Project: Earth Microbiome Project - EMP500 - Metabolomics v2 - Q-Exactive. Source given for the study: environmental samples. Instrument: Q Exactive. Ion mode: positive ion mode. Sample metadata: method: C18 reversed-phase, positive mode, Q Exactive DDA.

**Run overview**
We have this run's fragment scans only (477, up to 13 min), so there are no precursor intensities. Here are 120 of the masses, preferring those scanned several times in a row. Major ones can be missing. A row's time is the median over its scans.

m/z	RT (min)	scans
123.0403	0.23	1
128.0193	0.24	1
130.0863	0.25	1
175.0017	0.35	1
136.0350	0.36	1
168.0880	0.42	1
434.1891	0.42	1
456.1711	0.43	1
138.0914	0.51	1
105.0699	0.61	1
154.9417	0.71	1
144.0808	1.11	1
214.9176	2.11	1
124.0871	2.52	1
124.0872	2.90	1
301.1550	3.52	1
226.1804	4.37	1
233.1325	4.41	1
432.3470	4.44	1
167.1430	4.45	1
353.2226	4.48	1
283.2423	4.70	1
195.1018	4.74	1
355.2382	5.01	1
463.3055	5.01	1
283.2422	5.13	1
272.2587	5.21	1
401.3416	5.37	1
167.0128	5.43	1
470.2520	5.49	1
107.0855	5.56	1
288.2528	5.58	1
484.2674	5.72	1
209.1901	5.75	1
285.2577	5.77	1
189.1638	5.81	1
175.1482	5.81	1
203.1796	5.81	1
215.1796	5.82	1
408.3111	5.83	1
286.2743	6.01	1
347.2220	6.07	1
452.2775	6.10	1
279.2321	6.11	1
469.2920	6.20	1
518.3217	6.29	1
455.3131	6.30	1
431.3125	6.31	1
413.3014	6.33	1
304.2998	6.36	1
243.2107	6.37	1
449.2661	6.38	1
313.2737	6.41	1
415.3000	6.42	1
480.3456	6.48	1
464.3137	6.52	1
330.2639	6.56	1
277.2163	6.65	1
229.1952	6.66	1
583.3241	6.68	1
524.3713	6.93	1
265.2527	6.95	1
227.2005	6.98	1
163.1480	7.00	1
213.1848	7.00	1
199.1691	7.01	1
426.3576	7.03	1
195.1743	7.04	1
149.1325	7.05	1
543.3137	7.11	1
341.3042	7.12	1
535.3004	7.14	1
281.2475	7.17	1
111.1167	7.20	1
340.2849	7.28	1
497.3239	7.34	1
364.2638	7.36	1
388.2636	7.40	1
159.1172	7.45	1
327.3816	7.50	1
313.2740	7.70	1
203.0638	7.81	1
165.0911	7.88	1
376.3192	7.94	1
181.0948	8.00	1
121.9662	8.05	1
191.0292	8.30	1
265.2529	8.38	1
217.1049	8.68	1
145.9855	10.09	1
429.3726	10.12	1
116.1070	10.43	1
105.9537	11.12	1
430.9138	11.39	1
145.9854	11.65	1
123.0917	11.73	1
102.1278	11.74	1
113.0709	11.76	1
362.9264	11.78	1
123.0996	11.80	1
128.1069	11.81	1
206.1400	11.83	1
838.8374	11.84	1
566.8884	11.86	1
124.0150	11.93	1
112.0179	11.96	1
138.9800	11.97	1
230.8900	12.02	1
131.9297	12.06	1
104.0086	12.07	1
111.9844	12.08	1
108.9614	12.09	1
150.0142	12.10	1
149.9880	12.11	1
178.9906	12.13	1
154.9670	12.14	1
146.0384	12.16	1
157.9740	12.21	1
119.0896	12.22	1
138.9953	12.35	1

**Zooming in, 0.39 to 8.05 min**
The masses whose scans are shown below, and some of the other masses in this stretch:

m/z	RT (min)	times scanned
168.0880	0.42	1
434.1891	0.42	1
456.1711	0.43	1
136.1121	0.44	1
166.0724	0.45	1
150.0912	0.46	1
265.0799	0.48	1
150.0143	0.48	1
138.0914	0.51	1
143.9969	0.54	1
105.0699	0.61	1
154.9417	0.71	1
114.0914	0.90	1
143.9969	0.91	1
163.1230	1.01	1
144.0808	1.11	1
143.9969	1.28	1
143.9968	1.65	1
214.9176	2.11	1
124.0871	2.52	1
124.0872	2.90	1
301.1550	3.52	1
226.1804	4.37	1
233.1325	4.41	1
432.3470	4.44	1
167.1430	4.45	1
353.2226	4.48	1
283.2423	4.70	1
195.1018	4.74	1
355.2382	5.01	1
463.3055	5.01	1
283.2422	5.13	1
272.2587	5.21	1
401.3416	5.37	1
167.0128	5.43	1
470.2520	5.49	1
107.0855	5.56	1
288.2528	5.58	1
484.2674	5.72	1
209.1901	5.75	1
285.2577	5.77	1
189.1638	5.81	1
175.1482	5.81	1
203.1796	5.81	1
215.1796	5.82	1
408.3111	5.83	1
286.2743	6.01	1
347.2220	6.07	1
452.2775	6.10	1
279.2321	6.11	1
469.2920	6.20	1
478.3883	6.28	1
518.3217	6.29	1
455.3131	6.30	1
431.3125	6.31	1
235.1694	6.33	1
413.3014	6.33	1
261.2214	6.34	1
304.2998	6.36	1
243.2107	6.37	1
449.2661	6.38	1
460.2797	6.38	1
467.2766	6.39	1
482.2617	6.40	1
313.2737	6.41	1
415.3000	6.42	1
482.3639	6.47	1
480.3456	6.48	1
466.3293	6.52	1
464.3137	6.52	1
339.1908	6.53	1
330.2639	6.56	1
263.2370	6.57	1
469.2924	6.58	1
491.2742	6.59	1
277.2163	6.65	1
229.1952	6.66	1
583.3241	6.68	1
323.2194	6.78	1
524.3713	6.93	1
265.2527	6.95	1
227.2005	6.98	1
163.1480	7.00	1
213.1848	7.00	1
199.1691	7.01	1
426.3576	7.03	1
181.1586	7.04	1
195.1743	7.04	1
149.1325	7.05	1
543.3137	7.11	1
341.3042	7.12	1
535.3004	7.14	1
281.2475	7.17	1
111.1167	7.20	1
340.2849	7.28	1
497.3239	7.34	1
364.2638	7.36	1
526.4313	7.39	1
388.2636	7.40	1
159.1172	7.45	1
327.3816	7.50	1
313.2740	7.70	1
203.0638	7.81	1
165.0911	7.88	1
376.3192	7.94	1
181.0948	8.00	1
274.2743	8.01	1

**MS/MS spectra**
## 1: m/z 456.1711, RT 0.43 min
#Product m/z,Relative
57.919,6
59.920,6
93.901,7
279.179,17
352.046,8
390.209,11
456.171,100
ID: Ion formula probably C17H31N5NaO4S2+. This ion alone may not settle the call.

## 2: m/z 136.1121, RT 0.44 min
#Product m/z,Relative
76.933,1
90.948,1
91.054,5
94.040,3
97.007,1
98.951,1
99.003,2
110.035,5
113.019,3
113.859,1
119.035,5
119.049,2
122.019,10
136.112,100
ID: Mass differences fit C2H7N to 91.054. The ion is C9H14N+.

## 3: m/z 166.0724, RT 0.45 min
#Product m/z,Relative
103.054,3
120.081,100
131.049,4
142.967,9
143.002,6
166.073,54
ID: Ion formula probably C6H8N5O+. Much of the strong signal is not assigned to this ion.

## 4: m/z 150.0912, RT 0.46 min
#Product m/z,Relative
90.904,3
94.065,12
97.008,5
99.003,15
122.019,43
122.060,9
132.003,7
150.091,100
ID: Mass differences fit C2H4 to 122.060. Ion formula probably C9H12NO+.

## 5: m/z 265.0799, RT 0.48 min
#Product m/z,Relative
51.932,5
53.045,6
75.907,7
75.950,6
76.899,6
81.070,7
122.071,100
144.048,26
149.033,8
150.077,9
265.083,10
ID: The ion is C10H14N2NaO5+. A better scan would help confirm this.

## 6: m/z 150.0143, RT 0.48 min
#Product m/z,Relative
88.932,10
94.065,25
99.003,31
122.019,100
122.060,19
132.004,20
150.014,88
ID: Mass differences fit H2O to 132.004, CO to 122.019.

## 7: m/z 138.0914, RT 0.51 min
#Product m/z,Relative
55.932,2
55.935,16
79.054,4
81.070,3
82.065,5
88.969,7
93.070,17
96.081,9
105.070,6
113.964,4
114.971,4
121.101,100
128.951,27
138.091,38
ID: Mass differences fit CH3NO to 93.070. The ion is C8H12NO+.

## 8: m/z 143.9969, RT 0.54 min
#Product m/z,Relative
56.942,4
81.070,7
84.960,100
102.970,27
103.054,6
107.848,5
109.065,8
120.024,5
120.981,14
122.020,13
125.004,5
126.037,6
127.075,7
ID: Reads as inorganic or metal-containing ion.

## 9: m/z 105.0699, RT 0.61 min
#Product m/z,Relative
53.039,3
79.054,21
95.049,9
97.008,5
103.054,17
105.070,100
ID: The ion is C8H9+.

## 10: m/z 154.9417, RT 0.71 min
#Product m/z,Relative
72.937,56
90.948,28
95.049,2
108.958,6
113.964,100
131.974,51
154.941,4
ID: Reads as inorganic or metal-containing ion.

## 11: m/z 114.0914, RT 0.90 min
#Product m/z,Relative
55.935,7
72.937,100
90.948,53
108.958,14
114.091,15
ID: Ion formula probably C6H12NO+. Much of the strong signal is not assigned to this ion.

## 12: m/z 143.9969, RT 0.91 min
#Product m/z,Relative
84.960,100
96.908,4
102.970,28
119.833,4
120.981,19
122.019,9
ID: Reads as inorganic or metal-containing ion.

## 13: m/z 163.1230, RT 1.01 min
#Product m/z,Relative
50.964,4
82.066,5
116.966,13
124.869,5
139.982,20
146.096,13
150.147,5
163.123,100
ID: Mass differences fit NH3 to 146.096. Ion formula probably C10H15N2+.

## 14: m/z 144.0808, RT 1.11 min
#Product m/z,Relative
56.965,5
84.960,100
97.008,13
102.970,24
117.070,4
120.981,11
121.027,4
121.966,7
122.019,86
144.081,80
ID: The ion is C10H10N+. A better scan would help confirm this. Much of the strong signal is not assigned to this ion.

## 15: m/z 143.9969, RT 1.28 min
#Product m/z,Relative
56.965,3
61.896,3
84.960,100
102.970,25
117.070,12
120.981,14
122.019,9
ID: Reads as inorganic or metal-containing ion.

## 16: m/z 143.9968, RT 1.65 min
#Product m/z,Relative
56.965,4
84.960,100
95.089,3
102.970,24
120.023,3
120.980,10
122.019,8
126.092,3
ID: Reads as inorganic or metal-containing ion.

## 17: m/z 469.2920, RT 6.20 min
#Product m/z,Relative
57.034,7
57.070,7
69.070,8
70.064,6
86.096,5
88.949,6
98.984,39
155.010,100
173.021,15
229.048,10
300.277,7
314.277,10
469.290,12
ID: Probably LPG O-16:1, C22H45O8P, as [M+H]+.

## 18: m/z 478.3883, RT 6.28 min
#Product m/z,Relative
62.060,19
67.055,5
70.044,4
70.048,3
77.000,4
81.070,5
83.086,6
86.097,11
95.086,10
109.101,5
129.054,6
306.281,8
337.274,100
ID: Low-mass fragments fit 129.054 C6H9O3+, 95.086 C7H11+, 86.097 C5H12N+, 83.086 C6H11+, 62.060 C2H8NO+. Candidate ion formulas, none certain: C29H52NO4+, score 0.59.

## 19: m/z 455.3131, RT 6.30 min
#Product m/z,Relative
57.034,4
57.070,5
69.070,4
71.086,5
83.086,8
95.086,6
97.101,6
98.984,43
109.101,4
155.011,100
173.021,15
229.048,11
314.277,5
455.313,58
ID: Low-mass fragments fit 97.101 C7H13+, 95.086 C7H11+, 83.086 C6H11+, 57.070 C4H9+. Candidate ion formulas, none certain: C22H48O7P+, score 0.41; C27H44NaO4+, score 0.11.

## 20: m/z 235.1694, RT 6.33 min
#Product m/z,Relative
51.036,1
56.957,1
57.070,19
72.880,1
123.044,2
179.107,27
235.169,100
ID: Mass differences fit C4H8 to 179.107. Likely 3,5-Ditert-butyl-4-hydroxybenzaldehyde, CC(C)(C)c1cc(C=O)cc(C(C)(C)C)c1O (C15H22O2, [M+H]+).
Chance of each structure for C15H22O2 [M+H]+: 3,5-Ditert-butyl-4-hydroxybenzaldehyde, CC(C)(C)c1cc(C=O)cc(C(C)(C)C)c1O (0.88) | 3,5-Di-tert-butylsalicylaldehyde, CC(C)(C)c1cc(C=O)c(O)c(C(C)(C)C)c1 (0.06) | something else (0.06)

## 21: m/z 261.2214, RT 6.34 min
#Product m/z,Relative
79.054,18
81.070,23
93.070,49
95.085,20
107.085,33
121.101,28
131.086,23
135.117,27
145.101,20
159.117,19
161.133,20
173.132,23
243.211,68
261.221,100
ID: Mass differences fit H2O to 243.211. Tentatively the lipid FA 18:3 (C18H30O2, [M+H-H2O]+).

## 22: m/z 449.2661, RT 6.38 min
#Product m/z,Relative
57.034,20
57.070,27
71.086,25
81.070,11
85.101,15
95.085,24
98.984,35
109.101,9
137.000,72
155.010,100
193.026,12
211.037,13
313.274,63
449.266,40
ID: Ion formula probably C27H38NaO4+. This ion alone may not settle the call.

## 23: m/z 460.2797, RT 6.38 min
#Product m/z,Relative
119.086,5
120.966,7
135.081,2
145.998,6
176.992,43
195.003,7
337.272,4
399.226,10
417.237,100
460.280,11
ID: Tentatively the lipid LPE O-16:1 (C21H44NO6P, [M+Na]+).

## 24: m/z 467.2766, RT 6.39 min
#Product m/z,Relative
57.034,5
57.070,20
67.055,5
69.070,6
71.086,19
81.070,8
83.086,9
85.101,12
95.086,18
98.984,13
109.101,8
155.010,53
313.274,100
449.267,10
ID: Ion formula probably C22H44O8P+. Class: Glycerophospholipids.

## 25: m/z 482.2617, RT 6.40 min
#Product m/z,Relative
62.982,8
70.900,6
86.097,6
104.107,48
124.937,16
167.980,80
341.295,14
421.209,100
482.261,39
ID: Comes out with scan 23, and the two masses fit one molecule, C21H44NO6P, as [M+Na]+ there and [M+2Na-H]+ here. Going by this scan only: Low-mass fragments fit 104.107 C5H14NO+, 86.097 C5H12N+. Possible markers: 104.107 (choline).

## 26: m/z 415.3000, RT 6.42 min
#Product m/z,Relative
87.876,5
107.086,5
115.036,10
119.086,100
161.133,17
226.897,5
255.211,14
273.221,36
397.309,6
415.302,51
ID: Ion formula probably C30H39O+. This ion alone may not settle the call.

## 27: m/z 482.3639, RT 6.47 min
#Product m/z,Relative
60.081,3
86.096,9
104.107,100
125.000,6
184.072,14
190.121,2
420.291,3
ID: Low-mass fragments fit 104.107 C5H14NO+, 86.096 C5H12N+. Possible markers: 104.107 (choline). Candidate ion formulas, none certain: C31H48NO3+, score 0.51. If right, neutral C31H47NO3, [M+H]+.

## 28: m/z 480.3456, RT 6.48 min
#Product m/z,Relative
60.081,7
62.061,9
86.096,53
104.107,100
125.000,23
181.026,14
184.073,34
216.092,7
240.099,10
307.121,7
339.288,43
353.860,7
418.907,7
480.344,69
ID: C24H50NO6P, [M+H]+: LPC O-16:1 or an isomer (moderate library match). Class: ether lysophosphatidylcholine.

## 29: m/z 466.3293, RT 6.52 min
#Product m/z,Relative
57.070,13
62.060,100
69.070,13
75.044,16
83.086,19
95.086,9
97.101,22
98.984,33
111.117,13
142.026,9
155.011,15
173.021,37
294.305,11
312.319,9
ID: C23H49NO6P+; most likely C23H48NO6P as [M+H]+. No structure assigned. Class: Glycerophospholipids.

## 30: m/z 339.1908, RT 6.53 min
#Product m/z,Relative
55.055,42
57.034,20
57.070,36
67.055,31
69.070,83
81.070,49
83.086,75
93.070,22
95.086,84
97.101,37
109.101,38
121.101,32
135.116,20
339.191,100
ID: Low-mass fragments fit 95.086 C7H11+, 83.086 C6H11+, 81.070 C6H9+, 69.070 C5H9+, 55.055 C4H7+. Candidate ion formulas, none certain: C17H27N2O5+, score 0.24.

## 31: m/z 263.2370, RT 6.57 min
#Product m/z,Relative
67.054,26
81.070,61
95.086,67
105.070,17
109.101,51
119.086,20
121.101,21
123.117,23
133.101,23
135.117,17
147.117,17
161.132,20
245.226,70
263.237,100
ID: Mass differences fit H2O to 245.226. The ion is C18H31O+. Class: Fatty Acyls.

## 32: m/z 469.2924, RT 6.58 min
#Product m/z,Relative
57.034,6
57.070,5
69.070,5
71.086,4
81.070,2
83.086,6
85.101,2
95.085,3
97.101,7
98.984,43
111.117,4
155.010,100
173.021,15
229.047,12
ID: Lipid LPG O-16:1 (C22H45O8P, [M+H]+); chains and positions are not fixed.

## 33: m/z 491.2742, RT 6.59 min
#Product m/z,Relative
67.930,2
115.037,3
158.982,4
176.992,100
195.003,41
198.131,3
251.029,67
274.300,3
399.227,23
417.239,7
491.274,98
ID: Comes out with scan 32, and together they fit one molecule, C22H45O8P, as [M+H]+ there and [M+Na]+ here. Probably LPG O-16:1, C22H45O8P, as [M+Na]+.

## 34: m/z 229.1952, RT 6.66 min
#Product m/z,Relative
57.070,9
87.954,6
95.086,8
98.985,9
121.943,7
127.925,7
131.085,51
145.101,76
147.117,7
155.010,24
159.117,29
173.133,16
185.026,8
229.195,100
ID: Mass differences fit C4H8 to 173.133. The ion is C17H25+. A better scan would help confirm this.

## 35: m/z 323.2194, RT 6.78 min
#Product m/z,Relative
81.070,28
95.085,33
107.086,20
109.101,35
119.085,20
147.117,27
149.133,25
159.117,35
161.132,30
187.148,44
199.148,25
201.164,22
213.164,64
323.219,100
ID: The ion is C17H32NaO4+. This ion alone may not settle the call.

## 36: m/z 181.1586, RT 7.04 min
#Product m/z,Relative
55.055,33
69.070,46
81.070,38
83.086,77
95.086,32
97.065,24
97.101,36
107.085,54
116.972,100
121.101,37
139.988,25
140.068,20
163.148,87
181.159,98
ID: Mass differences fit H2O to 163.148. The ion is C12H21O+.

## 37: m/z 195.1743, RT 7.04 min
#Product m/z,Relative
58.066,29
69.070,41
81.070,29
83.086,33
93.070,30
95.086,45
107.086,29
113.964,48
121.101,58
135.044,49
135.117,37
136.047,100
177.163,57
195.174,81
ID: Mass differences fit H2O to 177.163. The ion is C13H23O+.

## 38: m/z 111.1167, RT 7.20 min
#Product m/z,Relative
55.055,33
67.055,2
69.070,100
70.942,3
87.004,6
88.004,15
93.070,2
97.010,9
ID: The ion is C8H15+.

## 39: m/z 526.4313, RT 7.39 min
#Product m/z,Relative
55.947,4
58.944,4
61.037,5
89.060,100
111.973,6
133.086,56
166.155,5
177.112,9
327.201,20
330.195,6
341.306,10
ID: C27H60NO8+; most likely C27H56O8 as [M+NH4]+. No structure assigned. Class: Organooxygen compounds.
Chance of each structure for C27H56O8 [M+NH4]+: CCCCCCCCCCCCCOCCOCCOCCOCCOCCOCCOCCO (0.19) | CCCCCCCCCCCC(C)OCCOCCOCCOCCOCCOCCOCCO (in silico) (0.10) | something else (0.71)

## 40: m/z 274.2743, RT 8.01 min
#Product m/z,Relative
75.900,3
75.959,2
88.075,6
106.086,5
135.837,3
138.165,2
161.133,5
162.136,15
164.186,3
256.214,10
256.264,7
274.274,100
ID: Mass differences fit H2O to 256.264. The ion is C16H36NO2+.

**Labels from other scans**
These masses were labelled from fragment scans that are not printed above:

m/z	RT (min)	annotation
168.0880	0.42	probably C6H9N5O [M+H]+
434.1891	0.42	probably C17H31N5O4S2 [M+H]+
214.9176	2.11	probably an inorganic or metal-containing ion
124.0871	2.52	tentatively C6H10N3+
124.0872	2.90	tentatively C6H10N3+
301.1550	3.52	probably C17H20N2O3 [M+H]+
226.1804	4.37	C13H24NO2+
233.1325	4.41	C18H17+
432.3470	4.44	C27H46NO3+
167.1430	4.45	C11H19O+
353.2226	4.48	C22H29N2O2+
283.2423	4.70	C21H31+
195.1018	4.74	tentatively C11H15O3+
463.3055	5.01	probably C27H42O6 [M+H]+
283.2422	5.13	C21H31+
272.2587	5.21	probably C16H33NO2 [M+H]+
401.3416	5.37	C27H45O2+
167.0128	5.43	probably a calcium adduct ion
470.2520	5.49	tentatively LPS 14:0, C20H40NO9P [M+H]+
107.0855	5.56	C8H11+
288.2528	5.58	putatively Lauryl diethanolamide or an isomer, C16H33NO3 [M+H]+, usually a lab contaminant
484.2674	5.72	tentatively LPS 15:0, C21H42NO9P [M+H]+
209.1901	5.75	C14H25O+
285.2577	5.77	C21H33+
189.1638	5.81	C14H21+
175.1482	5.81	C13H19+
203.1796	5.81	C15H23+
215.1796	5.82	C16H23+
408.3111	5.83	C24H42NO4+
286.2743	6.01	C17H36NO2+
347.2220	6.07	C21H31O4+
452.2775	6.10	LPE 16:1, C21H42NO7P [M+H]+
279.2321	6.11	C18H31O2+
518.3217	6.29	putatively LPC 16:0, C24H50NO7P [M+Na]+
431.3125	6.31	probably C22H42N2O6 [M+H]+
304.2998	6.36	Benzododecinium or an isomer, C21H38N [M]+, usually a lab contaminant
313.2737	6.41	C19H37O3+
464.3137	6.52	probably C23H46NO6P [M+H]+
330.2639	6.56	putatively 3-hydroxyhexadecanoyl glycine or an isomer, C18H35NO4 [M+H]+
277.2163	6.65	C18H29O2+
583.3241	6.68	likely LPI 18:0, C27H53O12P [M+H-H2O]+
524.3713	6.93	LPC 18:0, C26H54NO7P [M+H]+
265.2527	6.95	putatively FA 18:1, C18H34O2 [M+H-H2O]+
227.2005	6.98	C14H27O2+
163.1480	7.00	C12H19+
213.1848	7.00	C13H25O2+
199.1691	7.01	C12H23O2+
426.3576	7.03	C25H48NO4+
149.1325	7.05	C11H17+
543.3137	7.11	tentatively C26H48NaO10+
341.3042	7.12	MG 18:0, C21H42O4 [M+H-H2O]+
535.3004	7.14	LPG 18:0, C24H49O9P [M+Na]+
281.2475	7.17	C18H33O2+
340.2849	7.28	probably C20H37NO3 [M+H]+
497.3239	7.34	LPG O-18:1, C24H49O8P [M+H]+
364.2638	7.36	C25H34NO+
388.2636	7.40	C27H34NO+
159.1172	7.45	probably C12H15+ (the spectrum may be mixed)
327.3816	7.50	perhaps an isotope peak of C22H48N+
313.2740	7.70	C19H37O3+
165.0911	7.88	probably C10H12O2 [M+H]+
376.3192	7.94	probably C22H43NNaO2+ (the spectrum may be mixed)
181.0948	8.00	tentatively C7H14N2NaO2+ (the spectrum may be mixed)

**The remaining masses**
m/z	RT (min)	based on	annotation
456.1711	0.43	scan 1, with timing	probably [M+Na]+ of the molecule that gives 434.1891 (C17H31N5O4S2)
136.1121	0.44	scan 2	probably C9H14N+
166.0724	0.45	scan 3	tentatively C6H8N5O+ (the spectrum may be mixed)
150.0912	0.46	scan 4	tentatively C9H12NO+
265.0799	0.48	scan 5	probably C10H14N2NaO5+
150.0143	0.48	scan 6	unlabelled
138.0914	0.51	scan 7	probably C8H12NO+
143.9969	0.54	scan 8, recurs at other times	probably an inorganic or metal-containing ion (perhaps background, or a peak's tail)
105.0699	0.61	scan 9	probably C8H9+
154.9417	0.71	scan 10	probably an inorganic or metal-containing ion
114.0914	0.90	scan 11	tentatively C6H12NO+ (the spectrum may be mixed)
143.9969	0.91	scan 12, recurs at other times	probably an inorganic or metal-containing ion (perhaps background, or a peak's tail)
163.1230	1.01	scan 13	tentatively C10H15N2+
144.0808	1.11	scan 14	probably C10H10N+ (the spectrum may be mixed)
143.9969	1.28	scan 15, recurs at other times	probably an inorganic or metal-containing ion (perhaps background, or a peak's tail)
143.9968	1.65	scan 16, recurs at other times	probably an inorganic or metal-containing ion (perhaps background, or a peak's tail)
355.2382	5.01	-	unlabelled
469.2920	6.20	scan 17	likely LPG O-16:1, C22H45O8P [M+H]+
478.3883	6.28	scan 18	unlabelled
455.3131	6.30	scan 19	unlabelled
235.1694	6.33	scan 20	likely 3,5-Ditert-butyl-4-hydroxybenzaldehyde, C15H22O2 [M+H]+, usually a lab contaminant
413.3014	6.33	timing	probably [M+H-H2O]+ of the molecule that gives 431.3125 (C22H42N2O6)
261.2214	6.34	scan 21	tentatively FA 18:3, C18H30O2 [M+H-H2O]+
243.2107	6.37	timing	probably [M+H-2H2O]+ of the molecule that gives 261.2214 (tentatively FA 18:3)
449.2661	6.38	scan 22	tentatively C27H38NaO4+
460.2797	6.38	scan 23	tentatively LPE O-16:1, C21H44NO6P [M+Na]+
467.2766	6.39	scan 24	tentatively C22H44O8P+
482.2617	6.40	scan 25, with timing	probably [M+2Na-H]+ of the molecule that gives 460.2797 (tentatively LPE O-16:1)
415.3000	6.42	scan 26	tentatively C30H39O+
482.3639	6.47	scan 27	unlabelled
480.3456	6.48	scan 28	tentatively LPC O-16:1 or an isomer, C24H50NO6P [M+H]+
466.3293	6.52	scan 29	probably C23H48NO6P [M+H]+
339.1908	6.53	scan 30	unlabelled
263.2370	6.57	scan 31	C18H31O+
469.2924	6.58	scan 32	LPG O-16:1, C22H45O8P [M+H]+
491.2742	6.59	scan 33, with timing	probably [M+Na]+ of the molecule that gives 469.2924 (LPG O-16:1)
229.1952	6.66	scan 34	probably C17H25+
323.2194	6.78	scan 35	probably C17H32NaO4+
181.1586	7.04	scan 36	C12H21O+
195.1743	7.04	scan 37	C13H23O+
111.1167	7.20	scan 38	C8H15+
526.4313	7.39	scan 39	probably C27H56O8 [M+NH4]+
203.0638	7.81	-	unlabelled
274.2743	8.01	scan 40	probably C16H36NO2+

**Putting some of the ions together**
- At 0.42 min, 2 masses probably come from one molecule, C17H31N5O4S2: 434.1891 [M+H]+ and 456.1711 [M+Na]+.
- At 6.31 min, 2 masses probably come from one molecule, C22H42N2O6: 431.3125 [M+H]+ and 413.3014 [M+H-H2O]+.
- At 6.34 min, 2 masses probably come from one molecule, tentatively FA 18:3 (C18H30O2): 261.2214 [M+H-H2O]+ and 243.2107 [M+H-2H2O]+.
- At 6.38 min, 2 masses probably come from one molecule, tentatively LPE O-16:1 (C21H44NO6P): 460.2797 [M+Na]+ and 482.2617 [M+2Na-H]+.
- At 6.58 min, 2 masses probably come from one molecule, LPG O-16:1 (C22H45O8P): 469.2924 [M+H]+ and 491.2742 [M+Na]+.